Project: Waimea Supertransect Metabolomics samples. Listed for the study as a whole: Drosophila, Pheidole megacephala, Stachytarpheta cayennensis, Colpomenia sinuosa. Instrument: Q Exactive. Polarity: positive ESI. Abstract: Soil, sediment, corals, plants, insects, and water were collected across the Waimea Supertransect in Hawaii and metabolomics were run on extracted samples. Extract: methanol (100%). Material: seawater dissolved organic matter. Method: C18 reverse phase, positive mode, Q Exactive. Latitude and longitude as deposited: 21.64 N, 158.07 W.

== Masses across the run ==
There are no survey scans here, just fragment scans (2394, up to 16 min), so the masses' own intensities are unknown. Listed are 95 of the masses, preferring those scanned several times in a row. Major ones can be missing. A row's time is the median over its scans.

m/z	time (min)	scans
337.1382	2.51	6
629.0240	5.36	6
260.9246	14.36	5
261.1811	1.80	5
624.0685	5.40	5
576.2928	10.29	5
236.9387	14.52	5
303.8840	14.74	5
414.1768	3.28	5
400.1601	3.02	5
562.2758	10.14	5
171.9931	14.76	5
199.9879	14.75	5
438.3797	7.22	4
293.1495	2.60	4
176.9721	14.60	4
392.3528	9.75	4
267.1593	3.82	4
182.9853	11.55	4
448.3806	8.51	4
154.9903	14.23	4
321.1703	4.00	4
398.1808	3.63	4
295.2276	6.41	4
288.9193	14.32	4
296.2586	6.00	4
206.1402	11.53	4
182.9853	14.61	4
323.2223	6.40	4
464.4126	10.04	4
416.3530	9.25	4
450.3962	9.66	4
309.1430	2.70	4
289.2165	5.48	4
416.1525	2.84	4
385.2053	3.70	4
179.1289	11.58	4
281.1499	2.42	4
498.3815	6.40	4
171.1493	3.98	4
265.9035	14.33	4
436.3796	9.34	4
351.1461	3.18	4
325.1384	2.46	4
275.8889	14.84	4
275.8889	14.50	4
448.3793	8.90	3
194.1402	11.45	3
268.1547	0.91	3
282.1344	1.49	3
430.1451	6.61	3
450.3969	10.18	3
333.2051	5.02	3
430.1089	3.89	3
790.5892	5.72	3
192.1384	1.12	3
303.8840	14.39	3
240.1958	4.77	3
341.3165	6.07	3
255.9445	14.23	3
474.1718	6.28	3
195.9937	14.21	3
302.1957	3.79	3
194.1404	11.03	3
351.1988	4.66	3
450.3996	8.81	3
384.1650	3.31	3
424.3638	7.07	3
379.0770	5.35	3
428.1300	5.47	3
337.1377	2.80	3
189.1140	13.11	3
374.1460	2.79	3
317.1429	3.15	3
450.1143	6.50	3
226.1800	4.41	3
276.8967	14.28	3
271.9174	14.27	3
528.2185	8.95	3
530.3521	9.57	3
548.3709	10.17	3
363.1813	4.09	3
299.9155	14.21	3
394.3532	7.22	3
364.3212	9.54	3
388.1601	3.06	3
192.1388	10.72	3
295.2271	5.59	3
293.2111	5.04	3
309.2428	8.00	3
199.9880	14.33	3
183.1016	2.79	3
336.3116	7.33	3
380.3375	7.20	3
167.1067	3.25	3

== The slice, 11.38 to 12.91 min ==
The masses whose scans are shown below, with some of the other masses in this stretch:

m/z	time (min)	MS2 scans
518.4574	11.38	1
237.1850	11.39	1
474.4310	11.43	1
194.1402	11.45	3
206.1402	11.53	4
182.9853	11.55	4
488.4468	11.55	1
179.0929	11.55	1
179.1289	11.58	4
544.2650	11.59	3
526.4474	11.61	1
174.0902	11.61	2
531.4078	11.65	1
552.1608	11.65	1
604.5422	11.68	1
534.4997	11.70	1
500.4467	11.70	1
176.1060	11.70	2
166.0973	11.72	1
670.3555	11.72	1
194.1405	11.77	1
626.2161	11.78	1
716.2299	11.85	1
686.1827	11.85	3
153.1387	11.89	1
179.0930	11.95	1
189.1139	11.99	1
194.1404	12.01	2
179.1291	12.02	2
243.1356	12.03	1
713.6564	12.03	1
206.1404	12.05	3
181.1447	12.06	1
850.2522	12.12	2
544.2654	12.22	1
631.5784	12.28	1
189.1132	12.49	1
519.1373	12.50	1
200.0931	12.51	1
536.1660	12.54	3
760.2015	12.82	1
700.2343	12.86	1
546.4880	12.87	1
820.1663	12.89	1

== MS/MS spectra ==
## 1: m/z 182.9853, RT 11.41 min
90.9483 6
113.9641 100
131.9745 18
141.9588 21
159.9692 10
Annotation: Likely iron adduct ion: FeC5H7N2O2+. A better scan would help confirm this.

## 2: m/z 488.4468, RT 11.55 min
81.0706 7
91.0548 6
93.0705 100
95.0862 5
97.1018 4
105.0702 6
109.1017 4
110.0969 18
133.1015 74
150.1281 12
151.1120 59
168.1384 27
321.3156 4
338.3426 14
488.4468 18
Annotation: The ion is C32H58NO2+.
Peak formulas, by exact mass:
  81.0706 = C6H9+
  91.0548 = C7H7+
  93.0705 = C7H9+
  95.0862 = C7H11+
  97.1018 = C7H13+
  105.0702 = C8H9+
  109.1017 = C8H13+
  110.0969 = C7H12N+
  133.1015 = C10H13+
  150.1281 = C10H16N+
  151.1120 = C10H15O+
  168.1384 = C10H18NO+
  321.3156 = C22H41O+
  338.3426 = C22H44NO+
  488.4468 = C32H58NO2+ precursor

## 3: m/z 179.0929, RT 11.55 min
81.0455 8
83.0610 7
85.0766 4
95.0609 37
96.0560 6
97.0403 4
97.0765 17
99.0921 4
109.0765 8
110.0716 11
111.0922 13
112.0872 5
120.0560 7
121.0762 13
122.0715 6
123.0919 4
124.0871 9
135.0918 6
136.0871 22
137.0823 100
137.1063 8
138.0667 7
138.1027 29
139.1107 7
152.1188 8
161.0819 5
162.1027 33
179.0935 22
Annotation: Ion C8H11N4O+, likely [M+H]+ of C8H10N4O; structure open.
Peak formulas, by exact mass:
  81.0455 = C4H5N2+ loss of C4H6N2O
  83.0610 = C4H7N2+ loss of C4H4N2O
  85.0766 = C4H9N2+ loss of C4H2N2O
  95.0609 = C5H7N2+ loss of C3H4N2O
  96.0560 = C4H6N3+ loss of C4H5NO
  97.0403 = C4H5N2O+ loss of C4H6N2
  97.0765 = C5H9N2+ loss of C3H2N2O
  109.0765 = C6H9N2+ loss of C2H2N2O
  110.0716 = C5H8N3+ loss of C3H3NO
  111.0922 = C6H11N2+ loss of C2N2O
  112.0872 = C5H10N3+ loss of C3HNO
  120.0560 = C6H6N3+ loss of C2H5NO
  121.0762 = C7H9N2+ loss of CH2N2O
  122.0715 = C6H8N3+ loss of C2H3NO
  123.0919 = C7H11N2+ loss of CN2O
  124.0871 = C6H10N3+ loss of C2HNO
  136.0871 = C7H10N3+ loss of HNCO
  137.0823 = C6H9N4+ loss of C2H2O
  138.0667 = C6H8N3O+ loss of C2H3N
  161.0819 = C8H9N4+ loss of H2O
  179.0935 = C8H11N4O+ precursor

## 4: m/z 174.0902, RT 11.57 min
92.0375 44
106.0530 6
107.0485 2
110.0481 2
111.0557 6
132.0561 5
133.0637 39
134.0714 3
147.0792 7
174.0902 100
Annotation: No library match. No confident formula. Neutral losses: HCN to 147.0792. Fragments with one fitting formula: 134.0714 C7H8N3+, 132.0561 C7H6N3+.

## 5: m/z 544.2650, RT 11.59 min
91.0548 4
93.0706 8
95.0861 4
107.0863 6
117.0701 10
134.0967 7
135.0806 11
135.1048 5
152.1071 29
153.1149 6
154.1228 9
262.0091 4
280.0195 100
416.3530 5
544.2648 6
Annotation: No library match. No confident formula. Fragments with one fitting formula: 134.0967 C9H12N+, 117.0701 C9H9+, 107.0863 C8H11+, 93.0706 C7H9+.

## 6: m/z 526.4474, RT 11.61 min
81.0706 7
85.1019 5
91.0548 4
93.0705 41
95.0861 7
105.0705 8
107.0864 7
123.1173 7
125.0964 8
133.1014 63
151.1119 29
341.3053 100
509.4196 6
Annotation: Ion C31H60NO5+, likely [M+NH4]+ of C31H56O5; structure open.
Peak formulas, by exact mass:
  81.0706 = C6H9+
  85.1019 = C6H13+
  91.0548 = C7H7+
  93.0705 = C7H9+
  95.0861 = C7H11+
  105.0705 = C8H9+
  107.0864 = C8H11+
  123.1173 = C9H15+
  125.0964 = C8H13O+
  133.1014 = C10H13+
  151.1119 = C10H15O+
  341.3053 = C21H41O3+

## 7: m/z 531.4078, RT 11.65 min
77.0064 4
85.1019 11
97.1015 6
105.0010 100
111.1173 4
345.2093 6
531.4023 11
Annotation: Ion C30H59O5S+, likely [M+H]+ of C30H58O5S; structure open. Class: Carboxylic acids and derivatives.
Peak formulas, by exact mass:
  77.0064 = C2H5OS+
  85.1019 = C6H13+
  97.1015 = C7H13+
  105.0010 = C3H5O2S+
  111.1173 = C8H15+
Structure candidates for C30H58O5S [M+H]+, most likely first:
  Didodecyl 3,3'-sulphinylbispropionate, CCCCCCCCCCCCOC(=O)CC[S+]([O-])CCC(=O)OCCCCCCCCCCCC, p=0.44
  CCCCCCCCCCCCOC(=O)CCSCCC(=O)OCCCCCCC(O)CCCCC, p=0.04
  CCCCCCCCCCCCOC(=O)CCSCC(O)C(=O)OCCCCCCCCCCCC, p=0.03
  CCCCCCCCCCCCOC(=O)CCSCCC(=O)OCCCCCCCCCCCCO (in silico), p=0.03
  none of these, p=0.46

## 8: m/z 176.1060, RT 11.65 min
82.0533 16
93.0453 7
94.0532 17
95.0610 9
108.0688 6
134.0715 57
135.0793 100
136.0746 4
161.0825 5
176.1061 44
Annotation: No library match. No confident formula. Fragments with one fitting formula: 134.0715 C7H8N3+.

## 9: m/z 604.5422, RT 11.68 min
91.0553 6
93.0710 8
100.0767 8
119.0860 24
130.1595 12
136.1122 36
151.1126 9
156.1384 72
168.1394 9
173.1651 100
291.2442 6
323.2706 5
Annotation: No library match. Candidate ion formulas, none certain: C37H70N3O3+ 0.43. Fragments with one fitting formula: 168.1394 C10H18NO+, 151.1126 C10H15O+, 136.1122 C9H14N+, 130.1595 C8H20N+, 119.0860 C9H11+, 100.0767 C5H10NO+, 91.0553 C7H7+.

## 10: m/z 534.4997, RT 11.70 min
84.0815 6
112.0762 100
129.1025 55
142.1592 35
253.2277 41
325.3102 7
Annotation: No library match. Candidate ion formulas, none certain: C33H64N3O2+ 0.55. The first would be C33H63N3O2 as [M+H]+. Under C33H64N3O2+: fragments: 253.2277 C15H29N2O+, 142.1592 C9H20N+, 129.1025 C6H13N2O+, 112.0762 C6H10NO+, 84.0815 C5H10N+.

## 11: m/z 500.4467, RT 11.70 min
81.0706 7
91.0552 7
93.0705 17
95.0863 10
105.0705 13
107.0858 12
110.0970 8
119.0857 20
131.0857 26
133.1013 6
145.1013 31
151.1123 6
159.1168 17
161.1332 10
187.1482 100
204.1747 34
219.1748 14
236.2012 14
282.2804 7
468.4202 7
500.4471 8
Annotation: Ion formula probably C33H58NO2+.
Peak formulas, by exact mass:
  81.0706 = C6H9+
  91.0552 = C7H7+
  93.0705 = C7H9+
  95.0863 = C7H11+
  105.0705 = C8H9+
  107.0858 = C8H11+
  110.0970 = C7H12N+
  119.0857 = C9H11+
  131.0857 = C10H11+
  133.1013 = C10H13+
  145.1013 = C11H13+
  151.1123 = C10H15O+
  159.1168 = C12H15+
  161.1332 = C12H17+
  187.1482 = C14H19+
  204.1747 = C14H22N+
  219.1748 = C15H23O+
  236.2012 = C15H26NO+
  282.2804 = C18H36NO+
  468.4202 = C32H54NO+ loss of CH4O
  500.4471 = C33H58NO2+ precursor

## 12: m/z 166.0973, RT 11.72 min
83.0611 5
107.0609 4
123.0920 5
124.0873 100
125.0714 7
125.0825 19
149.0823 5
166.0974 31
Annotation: Ion C8H12N3O+, likely [M+H]+ of C8H11N3O; structure open.
Peak formulas, by exact mass:
  83.0611 = C4H7N2+ loss of C4H5NO
  107.0609 = C6H7N2+ loss of C2H5NO
  123.0920 = C7H11N2+ loss of HNCO
  124.0873 = C6H10N3+ loss of C2H2O
  125.0714 = C6H9N2O+ loss of C2H3N
  166.0974 = C8H12N3O+ precursor
Structure candidates for C8H11N3O [M+H]+, most likely first:
  N-(2,5-dimethylpyrimidin-4-yl)acetamide, CC(=O)Nc1nc(C)ncc1C (in silico), p=0.09
  CC(=O)Nc1cnc(C)nc1C (in silico), p=0.04
  CC(=O)Nc1nc(C)cnc1C (in silico), p=0.04
  none of these, p=0.83

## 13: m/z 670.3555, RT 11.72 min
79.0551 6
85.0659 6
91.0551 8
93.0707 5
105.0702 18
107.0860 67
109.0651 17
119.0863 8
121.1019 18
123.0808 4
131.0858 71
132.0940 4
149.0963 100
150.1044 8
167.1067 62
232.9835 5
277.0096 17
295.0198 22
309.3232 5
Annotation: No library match. No confident formula. Fragments with one fitting formula: 131.0858 C10H11+, 121.1019 C9H13+, 119.0863 C9H11+, 109.0651 C7H9O+, 107.0860 C8H11+, 105.0702 C8H9+, 91.0551 C7H7+, 79.0551 C6H7+.

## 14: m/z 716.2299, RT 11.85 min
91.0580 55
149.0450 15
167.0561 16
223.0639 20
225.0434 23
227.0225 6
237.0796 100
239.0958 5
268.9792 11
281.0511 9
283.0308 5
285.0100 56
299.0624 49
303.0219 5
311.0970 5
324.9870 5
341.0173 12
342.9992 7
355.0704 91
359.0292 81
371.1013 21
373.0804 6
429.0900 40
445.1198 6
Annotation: Reads as siloxane background ion.

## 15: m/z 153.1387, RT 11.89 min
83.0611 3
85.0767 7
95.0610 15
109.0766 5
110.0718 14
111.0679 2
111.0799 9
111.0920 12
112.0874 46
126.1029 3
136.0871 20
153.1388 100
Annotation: Ion formula probably C9H17N2+. The call may need more than this one scan.

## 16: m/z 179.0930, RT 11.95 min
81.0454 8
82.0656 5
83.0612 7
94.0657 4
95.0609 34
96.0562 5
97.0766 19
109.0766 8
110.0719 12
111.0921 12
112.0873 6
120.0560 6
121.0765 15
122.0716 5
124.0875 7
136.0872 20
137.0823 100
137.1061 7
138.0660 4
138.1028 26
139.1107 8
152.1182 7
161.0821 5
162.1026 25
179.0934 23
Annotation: Ion C8H11N4O+, likely [M+H]+ of C8H10N4O; structure open.
Peak formulas, by exact mass:
  81.0454 = C4H5N2+ loss of C4H6N2O
  82.0656 = C5H8N+ loss of C3H3N3O
  83.0612 = C4H7N2+ loss of C4H4N2O
  94.0657 = C6H8N+ loss of C2H3N3O
  95.0609 = C5H7N2+ loss of C3H4N2O
  96.0562 = C4H6N3+ loss of C4H5NO
  97.0766 = C5H9N2+ loss of C3H2N2O
  109.0766 = C6H9N2+ loss of C2H2N2O
  110.0719 = C5H8N3+ loss of C3H3NO
  111.0921 = C6H11N2+ loss of C2N2O
  112.0873 = C5H10N3+ loss of C3HNO
  120.0560 = C6H6N3+ loss of C2H5NO
  121.0765 = C7H9N2+ loss of CH2N2O
  122.0716 = C6H8N3+ loss of C2H3NO
  124.0875 = C6H10N3+ loss of C2HNO
  136.0872 = C7H10N3+ loss of HNCO
  137.0823 = C6H9N4+ loss of C2H2O
  138.0660 = C6H8N3O+ loss of C2H3N
  161.0821 = C8H9N4+ loss of H2O
  179.0934 = C8H11N4O+ precursor

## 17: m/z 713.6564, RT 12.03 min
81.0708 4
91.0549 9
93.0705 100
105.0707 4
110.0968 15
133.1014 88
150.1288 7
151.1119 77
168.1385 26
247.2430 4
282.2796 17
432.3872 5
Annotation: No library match. Candidate ion formulas, none certain: C46H85N2O3+ 0.62. The first would be C46H84N2O3 as [M+H]+. Under C46H85N2O3+: fragments: 432.3872 C28H50NO2+, 282.2796 C18H36NO+, 247.2430 C18H31+, 168.1385 C10H18NO+, 151.1119 C10H15O+, 150.1288 C10H16N+, 133.1014 C10H13+, 110.0968 C7H12N+, 105.0707 C8H9+, 93.0705 C7H9+, 91.0549 C7H7+, 81.0708 C6H9+.

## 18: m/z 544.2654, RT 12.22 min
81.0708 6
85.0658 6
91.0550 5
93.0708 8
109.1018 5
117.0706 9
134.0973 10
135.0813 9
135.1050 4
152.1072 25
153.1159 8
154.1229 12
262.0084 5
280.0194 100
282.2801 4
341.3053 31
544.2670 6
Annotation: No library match. No confident formula. Fragments with one fitting formula: 135.0813 C9H11O+, 134.0973 C9H12N+, 117.0706 C9H9+, 93.0708 C7H9+, 85.0658 C5H9O+, 81.0708 C6H9+.

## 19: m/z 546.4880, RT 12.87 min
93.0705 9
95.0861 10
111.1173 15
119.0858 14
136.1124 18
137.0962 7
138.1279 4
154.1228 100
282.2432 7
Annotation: The ion is C35H64NO3+.
Peak formulas, by exact mass:
  93.0705 = C7H9+
  95.0861 = C7H11+
  111.1173 = C8H15+
  119.0858 = C9H11+
  136.1124 = C9H14N+
  137.0962 = C9H13O+
  138.1279 = C9H16N+
  154.1228 = C9H16NO+
  282.2432 = C17H32NO2+

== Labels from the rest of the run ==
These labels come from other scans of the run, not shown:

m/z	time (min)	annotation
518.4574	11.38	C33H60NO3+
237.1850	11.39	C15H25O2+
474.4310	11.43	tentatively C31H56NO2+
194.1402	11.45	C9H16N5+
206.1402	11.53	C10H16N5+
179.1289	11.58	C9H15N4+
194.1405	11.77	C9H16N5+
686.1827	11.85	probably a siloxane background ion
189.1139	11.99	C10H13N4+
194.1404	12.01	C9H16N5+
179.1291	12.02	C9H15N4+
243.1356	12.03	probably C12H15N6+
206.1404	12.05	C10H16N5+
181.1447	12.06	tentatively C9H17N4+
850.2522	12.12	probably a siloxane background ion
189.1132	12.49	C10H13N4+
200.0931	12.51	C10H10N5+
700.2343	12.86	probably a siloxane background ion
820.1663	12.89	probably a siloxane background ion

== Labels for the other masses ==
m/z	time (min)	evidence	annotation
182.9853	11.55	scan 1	probably an iron adduct ion
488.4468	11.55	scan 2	C32H58NO2+
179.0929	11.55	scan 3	probably C8H10N4O [M+H]+
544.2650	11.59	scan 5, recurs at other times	unassigned (perhaps background, or a peak's tail)
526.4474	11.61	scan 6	probably C31H56O5 [M+NH4]+
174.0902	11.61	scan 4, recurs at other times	unassigned (perhaps background, or a peak's tail)
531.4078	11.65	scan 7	probably C30H58O5S [M+H]+
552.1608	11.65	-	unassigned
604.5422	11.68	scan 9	unassigned
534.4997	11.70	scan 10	unassigned
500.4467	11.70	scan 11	tentatively C33H58NO2+
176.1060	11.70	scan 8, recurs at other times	unassigned (perhaps background, or a peak's tail)
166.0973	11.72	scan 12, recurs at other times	probably C8H11N3O [M+H]+ (perhaps background, or a peak's tail)
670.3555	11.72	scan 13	unassigned
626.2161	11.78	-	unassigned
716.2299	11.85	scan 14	probably a siloxane background ion
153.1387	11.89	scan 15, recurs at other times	tentatively C9H17N2+ (perhaps background, or a peak's tail)
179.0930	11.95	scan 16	probably C8H10N4O [M+H]+
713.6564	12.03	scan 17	unassigned
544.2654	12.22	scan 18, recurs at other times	unassigned (perhaps background, or a peak's tail)
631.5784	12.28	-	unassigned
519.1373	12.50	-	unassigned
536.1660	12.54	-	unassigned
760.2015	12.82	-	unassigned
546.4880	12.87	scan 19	C35H64NO3+